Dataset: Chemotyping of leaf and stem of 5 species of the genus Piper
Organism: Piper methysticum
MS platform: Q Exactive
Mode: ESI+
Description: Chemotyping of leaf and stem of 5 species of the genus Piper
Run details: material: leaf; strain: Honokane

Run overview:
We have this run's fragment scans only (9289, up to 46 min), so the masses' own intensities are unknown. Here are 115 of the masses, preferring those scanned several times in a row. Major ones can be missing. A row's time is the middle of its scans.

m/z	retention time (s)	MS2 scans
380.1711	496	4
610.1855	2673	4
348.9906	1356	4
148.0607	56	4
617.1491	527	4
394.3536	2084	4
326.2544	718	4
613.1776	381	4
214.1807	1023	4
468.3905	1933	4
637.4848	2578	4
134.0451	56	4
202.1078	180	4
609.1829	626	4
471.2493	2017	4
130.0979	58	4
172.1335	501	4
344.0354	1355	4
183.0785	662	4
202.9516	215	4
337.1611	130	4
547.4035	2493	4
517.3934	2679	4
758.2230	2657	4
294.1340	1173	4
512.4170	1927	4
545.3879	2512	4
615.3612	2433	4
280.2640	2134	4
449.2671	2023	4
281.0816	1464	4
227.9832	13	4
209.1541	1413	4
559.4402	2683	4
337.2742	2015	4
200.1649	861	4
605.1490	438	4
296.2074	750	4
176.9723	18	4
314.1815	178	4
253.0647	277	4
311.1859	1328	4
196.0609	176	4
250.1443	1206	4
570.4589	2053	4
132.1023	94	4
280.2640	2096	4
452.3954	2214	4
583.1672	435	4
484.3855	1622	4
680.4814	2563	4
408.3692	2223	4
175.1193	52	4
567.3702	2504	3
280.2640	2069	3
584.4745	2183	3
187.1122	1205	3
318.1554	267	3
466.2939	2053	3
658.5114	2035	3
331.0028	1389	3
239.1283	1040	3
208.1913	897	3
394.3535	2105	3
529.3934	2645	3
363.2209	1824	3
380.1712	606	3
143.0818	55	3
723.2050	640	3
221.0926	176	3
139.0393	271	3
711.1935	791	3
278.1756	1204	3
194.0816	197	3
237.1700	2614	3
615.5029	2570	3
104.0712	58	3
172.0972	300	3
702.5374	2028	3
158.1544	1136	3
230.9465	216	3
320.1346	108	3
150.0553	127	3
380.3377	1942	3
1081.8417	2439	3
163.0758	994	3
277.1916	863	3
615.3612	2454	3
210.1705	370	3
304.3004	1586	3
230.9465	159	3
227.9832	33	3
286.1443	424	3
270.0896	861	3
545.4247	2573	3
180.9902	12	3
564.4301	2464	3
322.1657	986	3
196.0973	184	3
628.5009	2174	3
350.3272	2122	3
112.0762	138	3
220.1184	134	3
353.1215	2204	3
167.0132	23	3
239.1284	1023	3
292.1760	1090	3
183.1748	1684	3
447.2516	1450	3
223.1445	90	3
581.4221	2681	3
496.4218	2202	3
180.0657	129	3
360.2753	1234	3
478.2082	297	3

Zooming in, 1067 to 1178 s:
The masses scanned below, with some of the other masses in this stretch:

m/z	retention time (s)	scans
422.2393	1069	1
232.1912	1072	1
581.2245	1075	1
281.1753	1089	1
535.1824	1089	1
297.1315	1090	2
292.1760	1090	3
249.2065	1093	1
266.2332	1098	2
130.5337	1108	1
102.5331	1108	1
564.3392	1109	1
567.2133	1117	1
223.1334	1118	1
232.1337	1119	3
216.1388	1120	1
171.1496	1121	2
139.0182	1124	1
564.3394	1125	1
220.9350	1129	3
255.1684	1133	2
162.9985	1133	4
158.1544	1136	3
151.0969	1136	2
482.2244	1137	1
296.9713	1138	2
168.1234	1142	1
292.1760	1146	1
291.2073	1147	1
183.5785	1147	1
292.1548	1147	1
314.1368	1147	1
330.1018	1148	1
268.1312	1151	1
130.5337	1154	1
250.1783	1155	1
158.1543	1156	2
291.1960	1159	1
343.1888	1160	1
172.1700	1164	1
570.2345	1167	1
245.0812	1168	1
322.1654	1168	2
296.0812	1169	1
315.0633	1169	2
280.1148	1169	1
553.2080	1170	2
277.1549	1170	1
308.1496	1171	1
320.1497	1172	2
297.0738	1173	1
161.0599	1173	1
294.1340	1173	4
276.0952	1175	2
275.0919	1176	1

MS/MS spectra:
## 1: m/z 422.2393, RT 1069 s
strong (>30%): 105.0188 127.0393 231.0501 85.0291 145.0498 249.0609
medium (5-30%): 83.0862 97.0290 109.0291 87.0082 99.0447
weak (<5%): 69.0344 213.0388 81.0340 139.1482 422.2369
Likely formula C19H32O9 ([M+NH4]+, ion C19H36NO9+). Confidence 0.87.
Candidates for C19H32O9 [M+NH4]+, with the chance of each: CC(C)=CCCC(C)CCOC1OC(COC(=O)CC(=O)O)C(O)C(O)C1O 0.34; none of these 0.66
Fragment ions: 422.2369 C19H36NO9+ precursor; 249.0609 C9H13O8+; 231.0501 C9H11O7+; 145.0498 C6H9O4+; 127.0393 C6H7O3+; 109.0291 C6H5O2+; 105.0188 C3H5O4+; 99.0447 C5H7O2+; 97.0290 C5H5O2+; 87.0082 C3H3O3+; 85.0291 C4H5O2+; 83.0862 C6H11+; 69.0344 C4H5O+

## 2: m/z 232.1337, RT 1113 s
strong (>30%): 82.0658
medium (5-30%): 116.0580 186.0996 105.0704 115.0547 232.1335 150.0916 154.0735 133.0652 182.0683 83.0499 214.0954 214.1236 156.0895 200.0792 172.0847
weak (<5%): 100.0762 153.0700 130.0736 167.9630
Likely formula C14H17NO2 ([M+H]+, ion C14H18NO2+). Confidence 0.89.
Fragment ions: 232.1335 C14H18NO2+ precursor; 214.1236 C14H16NO+ (loss of H2O); 150.0916 C9H12NO+ (loss of C5H6O); 133.0652 C9H9O+ (loss of C5H9NO); 115.0547 C9H7+; 105.0704 C8H9+; 100.0762 C5H10NO+; 83.0499 C5H7O+; 82.0658 C5H8N+

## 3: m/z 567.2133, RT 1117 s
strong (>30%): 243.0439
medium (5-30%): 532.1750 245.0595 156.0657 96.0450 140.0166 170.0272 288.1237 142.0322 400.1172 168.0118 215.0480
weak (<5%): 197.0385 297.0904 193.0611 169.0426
Neutral losses: H2O + NH3 to 532.1750. Small ions: 156.0657 C7H10NO3+, 96.0450 C5H6NO+. Candidate ion formulas, none certain: C25H35N4O9S+ 0.12. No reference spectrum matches.

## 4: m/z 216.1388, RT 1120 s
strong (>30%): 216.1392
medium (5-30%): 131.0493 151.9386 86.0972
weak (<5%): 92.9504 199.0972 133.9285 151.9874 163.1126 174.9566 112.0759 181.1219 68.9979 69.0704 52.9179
Tentative composition C14H18NO+. The call may need more than this one scan. Confidence 0.84.
Candidates for C14H17NO [M+H]+, with the chance of each: N-Cinnamoylpiperidine, O=C(C=Cc1ccccc1)N1CCCCC1 0.47; none of these 0.53
Fragment ions: 216.1392 C14H18NO+ precursor; 163.1126 C11H15O+ (loss of C3H3N); 131.0493 C9H7O+ (loss of C5H11N); 112.0759 C6H10NO+; 86.0972 C5H12N+; 69.0704 C5H9+

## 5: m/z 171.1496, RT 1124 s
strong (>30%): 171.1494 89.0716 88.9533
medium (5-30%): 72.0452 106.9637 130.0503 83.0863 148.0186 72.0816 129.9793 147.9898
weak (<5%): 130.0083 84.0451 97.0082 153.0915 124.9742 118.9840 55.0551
Tentatively 3-Cyclohexyl-1,1-dimethylurea, CN(C)C(=O)NC1CCCCC1 (C9H18N2O, [M+H]+). Confidence 0.52.
Candidates for C9H18N2O [M+H]+, with the chance of each: 3-Cyclohexyl-1,1-dimethylurea, CN(C)C(=O)NC1CCCCC1 0.52; none of these 0.48
Fragment ions: 171.1494 C9H19N2O+ precursor; 89.0716 C3H9N2O+ (loss of C6H10); 84.0451 C4H6NO+ (loss of C5H13N); 83.0863 C6H11+ (loss of C3H8N2O); 72.0816 C4H10N+ (loss of C5H9NO); 72.0452 C3H6NO+ (loss of C6H13N)

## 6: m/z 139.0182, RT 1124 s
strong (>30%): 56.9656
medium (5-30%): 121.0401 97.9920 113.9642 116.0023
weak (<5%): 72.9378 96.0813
Probably not a sample metabolite as such: calcium adduct ion, CaC4H7N2O+. Confidence 0.92.

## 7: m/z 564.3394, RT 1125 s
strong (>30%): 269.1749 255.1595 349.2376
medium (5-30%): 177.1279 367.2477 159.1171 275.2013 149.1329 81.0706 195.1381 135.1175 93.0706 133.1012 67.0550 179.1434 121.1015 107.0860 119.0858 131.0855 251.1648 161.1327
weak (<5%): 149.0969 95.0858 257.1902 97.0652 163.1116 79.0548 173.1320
Tentative composition C27H50NO11+. The call may need more than this one scan. Confidence 0.61.
Fragment ions: 367.2477 C21H35O5+; 275.2013 C18H27O2+; 269.1749 C15H25O4+; 255.1595 C14H23O4+; 251.1648 C15H23O3+; 195.1381 C12H19O2+; 179.1434 C12H19O+; 177.1279 C12H17O+; 161.1327 C12H17+; 159.1171 C12H15+; 149.1329 C11H17+; 149.0969 C10H13O+; 135.1175 C10H15+; 133.1012 C10H13+; 131.0855 C10H11+; 121.1015 C9H13+; 119.0858 C9H11+; 107.0860 C8H11+; 93.0706 C7H9+; 81.0706 C6H9+; 67.0550 C5H7+

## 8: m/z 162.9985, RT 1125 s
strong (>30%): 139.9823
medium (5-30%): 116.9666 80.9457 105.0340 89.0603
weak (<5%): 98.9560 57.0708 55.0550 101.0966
Likely inorganic or metal-containing ion. Confidence 0.80.

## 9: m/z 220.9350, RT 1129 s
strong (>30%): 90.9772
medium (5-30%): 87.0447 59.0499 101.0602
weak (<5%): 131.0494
Formula: undetermined. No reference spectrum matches.

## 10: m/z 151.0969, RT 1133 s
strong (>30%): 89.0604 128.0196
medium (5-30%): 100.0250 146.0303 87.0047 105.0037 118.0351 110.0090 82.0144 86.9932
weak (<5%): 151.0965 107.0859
[M+H]+ of C6H14O4, probably Triethylene glycol, OCCOCCOCCO. Much of the strong signal is not assigned to this ion.

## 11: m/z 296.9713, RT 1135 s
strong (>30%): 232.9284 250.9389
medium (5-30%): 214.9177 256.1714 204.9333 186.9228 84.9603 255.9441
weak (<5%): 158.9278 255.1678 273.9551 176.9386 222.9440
Likely inorganic or metal-containing ion. Confidence 0.80.

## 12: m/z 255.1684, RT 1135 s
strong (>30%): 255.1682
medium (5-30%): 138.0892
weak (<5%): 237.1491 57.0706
Tentative composition C11H24N2NaO3+. This scan alone may not settle the call. Confidence 0.88.
Fragment ions: 255.1682 C11H24N2NaO3+ precursor; 138.0892 C6H13NNaO+

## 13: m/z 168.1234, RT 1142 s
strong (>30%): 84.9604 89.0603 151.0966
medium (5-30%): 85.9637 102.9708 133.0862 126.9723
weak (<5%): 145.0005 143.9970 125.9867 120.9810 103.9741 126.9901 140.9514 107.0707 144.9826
Likely formula C6H14O4 ([M+NH4]+, ion C6H18NO4+). Much of the strong signal is not assigned to this ion.

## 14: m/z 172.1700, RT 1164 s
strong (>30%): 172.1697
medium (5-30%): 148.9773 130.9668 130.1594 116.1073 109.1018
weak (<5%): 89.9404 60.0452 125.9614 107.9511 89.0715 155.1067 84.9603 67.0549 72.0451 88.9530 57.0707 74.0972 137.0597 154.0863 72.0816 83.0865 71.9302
Composition C10H22NO+; not identified further.

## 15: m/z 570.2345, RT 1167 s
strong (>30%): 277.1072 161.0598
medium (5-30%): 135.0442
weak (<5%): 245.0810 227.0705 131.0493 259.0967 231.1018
Tentative composition C30H36NO10+. Confidence 0.82.
Fragment ions: 277.1072 C15H17O5+; 245.0810 C14H13O4+; 161.0598 C10H9O2+; 135.0442 C8H7O2+

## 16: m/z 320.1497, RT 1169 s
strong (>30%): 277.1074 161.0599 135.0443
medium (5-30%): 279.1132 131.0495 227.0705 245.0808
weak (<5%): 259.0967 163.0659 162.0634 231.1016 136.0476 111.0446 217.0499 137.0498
Tentative composition C17H22NO5+. Confidence 0.59.
Fragment ions: 277.1074 C15H17O5+ (loss of C2H5N); 259.0967 C15H15O4+ (loss of C2H7NO); 245.0808 C14H13O4+ (loss of C3H9NO); 227.0705 C14H11O3+; 161.0599 C10H9O2+; 135.0443 C8H7O2+; 131.0495 C9H7O+

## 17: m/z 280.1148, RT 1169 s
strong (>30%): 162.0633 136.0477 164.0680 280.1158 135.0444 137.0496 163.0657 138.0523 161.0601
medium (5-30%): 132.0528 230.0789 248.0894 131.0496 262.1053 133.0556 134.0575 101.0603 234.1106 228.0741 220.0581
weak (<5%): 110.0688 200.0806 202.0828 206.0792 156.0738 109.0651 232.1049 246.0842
Neutral losses: H2O to 262.1053, CH4O to 248.0894. Small ions: 101.0603 C5H9O2+. Formula: undetermined. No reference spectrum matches.

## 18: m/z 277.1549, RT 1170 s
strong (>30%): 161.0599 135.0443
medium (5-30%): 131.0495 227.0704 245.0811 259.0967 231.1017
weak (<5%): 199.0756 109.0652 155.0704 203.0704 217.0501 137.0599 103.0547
Probably not a sample metabolite as such: calcium adduct ion, CaC9H25N4O3+. Confidence 0.60.

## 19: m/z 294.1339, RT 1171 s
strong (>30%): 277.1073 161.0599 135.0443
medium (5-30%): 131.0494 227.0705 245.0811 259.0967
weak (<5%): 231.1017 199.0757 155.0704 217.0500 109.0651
Level 3: C15H16O5 | [M+NH4]+ | 7,8-dihydromethysticin or isomer | COC1=CC(=O)OC(CCc2ccc3c(c2)OCO3)C1.
Fragment ions: 277.1073 C15H17O5+ (loss of NH3); 259.0967 C15H15O4+ (loss of H2O + NH3); 245.0811 C14H13O4+; 231.1017 C14H15O3+ (loss of CH5NO2); 227.0705 C14H11O3+; 217.0500 C12H9O4+; 199.0757 C13H11O2+; 161.0599 C10H9O2+; 155.0704 C8H11O3+; 135.0443 C8H7O2+; 131.0494 C9H7O+; 109.0651 C7H9O+

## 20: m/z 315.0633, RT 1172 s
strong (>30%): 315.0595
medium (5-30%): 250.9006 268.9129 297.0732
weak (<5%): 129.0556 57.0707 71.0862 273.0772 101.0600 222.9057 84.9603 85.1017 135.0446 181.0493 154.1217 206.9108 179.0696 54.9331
Elutes with scan 19, and together they fit one molecule, C15H16O5, as [M+NH4]+ there and [M+K]+ here. From this scan alone: Small ions: 101.0600 C5H9O2+, 85.1017 C6H13+. Formula: undetermined. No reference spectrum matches.

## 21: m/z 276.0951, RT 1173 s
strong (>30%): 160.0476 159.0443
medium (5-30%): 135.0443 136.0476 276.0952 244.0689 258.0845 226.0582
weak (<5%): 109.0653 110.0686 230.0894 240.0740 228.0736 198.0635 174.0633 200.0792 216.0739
Tentative composition C15H15O5+. What was isolated is the M+1 isotope of that ion.

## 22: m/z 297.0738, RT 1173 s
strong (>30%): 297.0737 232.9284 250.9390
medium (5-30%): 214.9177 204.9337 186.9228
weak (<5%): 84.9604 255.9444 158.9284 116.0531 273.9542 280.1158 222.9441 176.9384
Composition C15H14NaO5+; not identified further. Another ion of the same compound would help confirm this. Much of the strong signal is not assigned to this ion.

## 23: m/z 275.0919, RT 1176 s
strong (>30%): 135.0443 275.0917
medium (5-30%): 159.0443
Likely formula C15H14O5 ([M+H]+, ion C15H15O5+). Confidence 0.81.
Candidates for C15H14O5 [M+H]+, with the chance of each: 6-[2-(1,3-benzodioxol-5-yl)ethyl]-4-methoxypyran-2-one, COc1cc(CCc2ccc3c(c2)OCO3)oc(=O)c1 0.13; none of these 0.87
Fragment ions: 275.0917 C15H15O5+ precursor; 159.0443 C10H7O2+; 135.0443 C8H7O2+

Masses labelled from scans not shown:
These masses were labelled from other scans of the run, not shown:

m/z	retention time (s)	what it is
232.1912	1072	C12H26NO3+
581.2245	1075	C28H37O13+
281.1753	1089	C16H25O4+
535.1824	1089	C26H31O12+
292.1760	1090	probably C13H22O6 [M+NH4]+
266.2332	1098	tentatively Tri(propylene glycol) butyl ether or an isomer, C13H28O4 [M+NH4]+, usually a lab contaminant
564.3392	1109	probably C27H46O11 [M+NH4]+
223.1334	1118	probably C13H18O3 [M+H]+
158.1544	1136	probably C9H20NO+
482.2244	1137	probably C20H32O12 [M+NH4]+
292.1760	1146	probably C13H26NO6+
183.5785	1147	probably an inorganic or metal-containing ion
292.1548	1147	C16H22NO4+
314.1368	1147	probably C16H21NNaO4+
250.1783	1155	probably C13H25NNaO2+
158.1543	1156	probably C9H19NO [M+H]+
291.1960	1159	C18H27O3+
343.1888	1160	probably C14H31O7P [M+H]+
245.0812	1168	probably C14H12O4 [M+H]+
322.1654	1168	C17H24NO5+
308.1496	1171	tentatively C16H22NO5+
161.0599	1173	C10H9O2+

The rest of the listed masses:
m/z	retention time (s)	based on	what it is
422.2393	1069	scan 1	probably C19H32O9 [M+NH4]+
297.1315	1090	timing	probably [M+Na]+ of the molecule that gives 292.1760 (C13H22O6)
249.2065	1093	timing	probably [M+H]+ of the molecule that gives 266.2332 (tentatively Tri(propylene glycol) butyl ether or an isomer), usually a lab contaminant
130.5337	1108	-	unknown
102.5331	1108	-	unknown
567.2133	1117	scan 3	unknown
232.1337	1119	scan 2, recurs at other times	probably C14H17NO2 [M+H]+ (perhaps background, or a peak's tail)
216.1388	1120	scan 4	tentatively C14H18NO+
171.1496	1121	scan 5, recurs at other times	tentatively 3-Cyclohexyl-1,1-dimethylurea, C9H18N2O [M+H]+ (perhaps background, or a peak's tail)
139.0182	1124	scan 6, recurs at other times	probably a calcium adduct ion (perhaps background, or a peak's tail)
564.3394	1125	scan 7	tentatively C27H50NO11+
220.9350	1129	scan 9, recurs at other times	unknown (perhaps background, or a peak's tail)
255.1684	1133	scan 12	tentatively C11H24N2NaO3+
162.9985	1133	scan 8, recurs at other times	probably an inorganic or metal-containing ion (perhaps background, or a peak's tail)
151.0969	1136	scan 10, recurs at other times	likely Triethylene glycol, C6H14O4 [M+H]+ (the spectrum may be mixed), usually a lab contaminant (perhaps background, or a peak's tail)
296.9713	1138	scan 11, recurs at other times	probably an inorganic or metal-containing ion (perhaps background, or a peak's tail)
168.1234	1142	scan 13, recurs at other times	probably C6H14O4 [M+NH4]+ (the spectrum may be mixed) (perhaps background, or a peak's tail)
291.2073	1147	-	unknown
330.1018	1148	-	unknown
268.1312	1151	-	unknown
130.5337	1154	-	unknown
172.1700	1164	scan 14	probably C10H22NO+
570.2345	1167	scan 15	tentatively C30H36NO10+
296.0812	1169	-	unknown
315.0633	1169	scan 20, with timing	probably [M+K]+ of the molecule that gives 294.1340 (tentatively 7,8-dihydromethysticin or an isomer)
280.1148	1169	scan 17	unknown
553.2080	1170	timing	probably [2M+H]+ of the molecule that gives 294.1340 (tentatively 7,8-dihydromethysticin or an isomer)
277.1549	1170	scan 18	probably a calcium adduct ion
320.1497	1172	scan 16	tentatively C17H22NO5+
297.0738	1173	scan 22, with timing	probably [M+Na]+ of the molecule that gives 275.0919 (C15H14O5)
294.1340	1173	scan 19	tentatively 7,8-dihydromethysticin or an isomer, C15H16O5 [M+NH4]+
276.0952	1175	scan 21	perhaps an isotope peak of C15H15O5+
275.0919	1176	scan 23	probably C15H14O5 [M+H]+

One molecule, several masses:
- At 1090 s, 2 masses probably come from one molecule, C13H22O6: 292.1760 [M+NH4]+ and 297.1315 [M+Na]+.
- At 1098 s, 2 masses probably come from one molecule, tentatively Tri(propylene glycol) butyl ether or an isomer (C13H28O4), usually a lab contaminant: 266.2332 [M+NH4]+ and 249.2065 [M+H]+.
- At 1173 s, 3 masses probably come from one molecule, tentatively 7,8-dihydromethysticin or an isomer (C15H16O5): 294.1340 [M+NH4]+, 315.0633 [M+K]+ and 553.2080 [2M+H]+.
- At 1176 s, 2 masses probably come from one molecule, C15H14O5: 275.0919 [M+H]+ and 297.0738 [M+Na]+.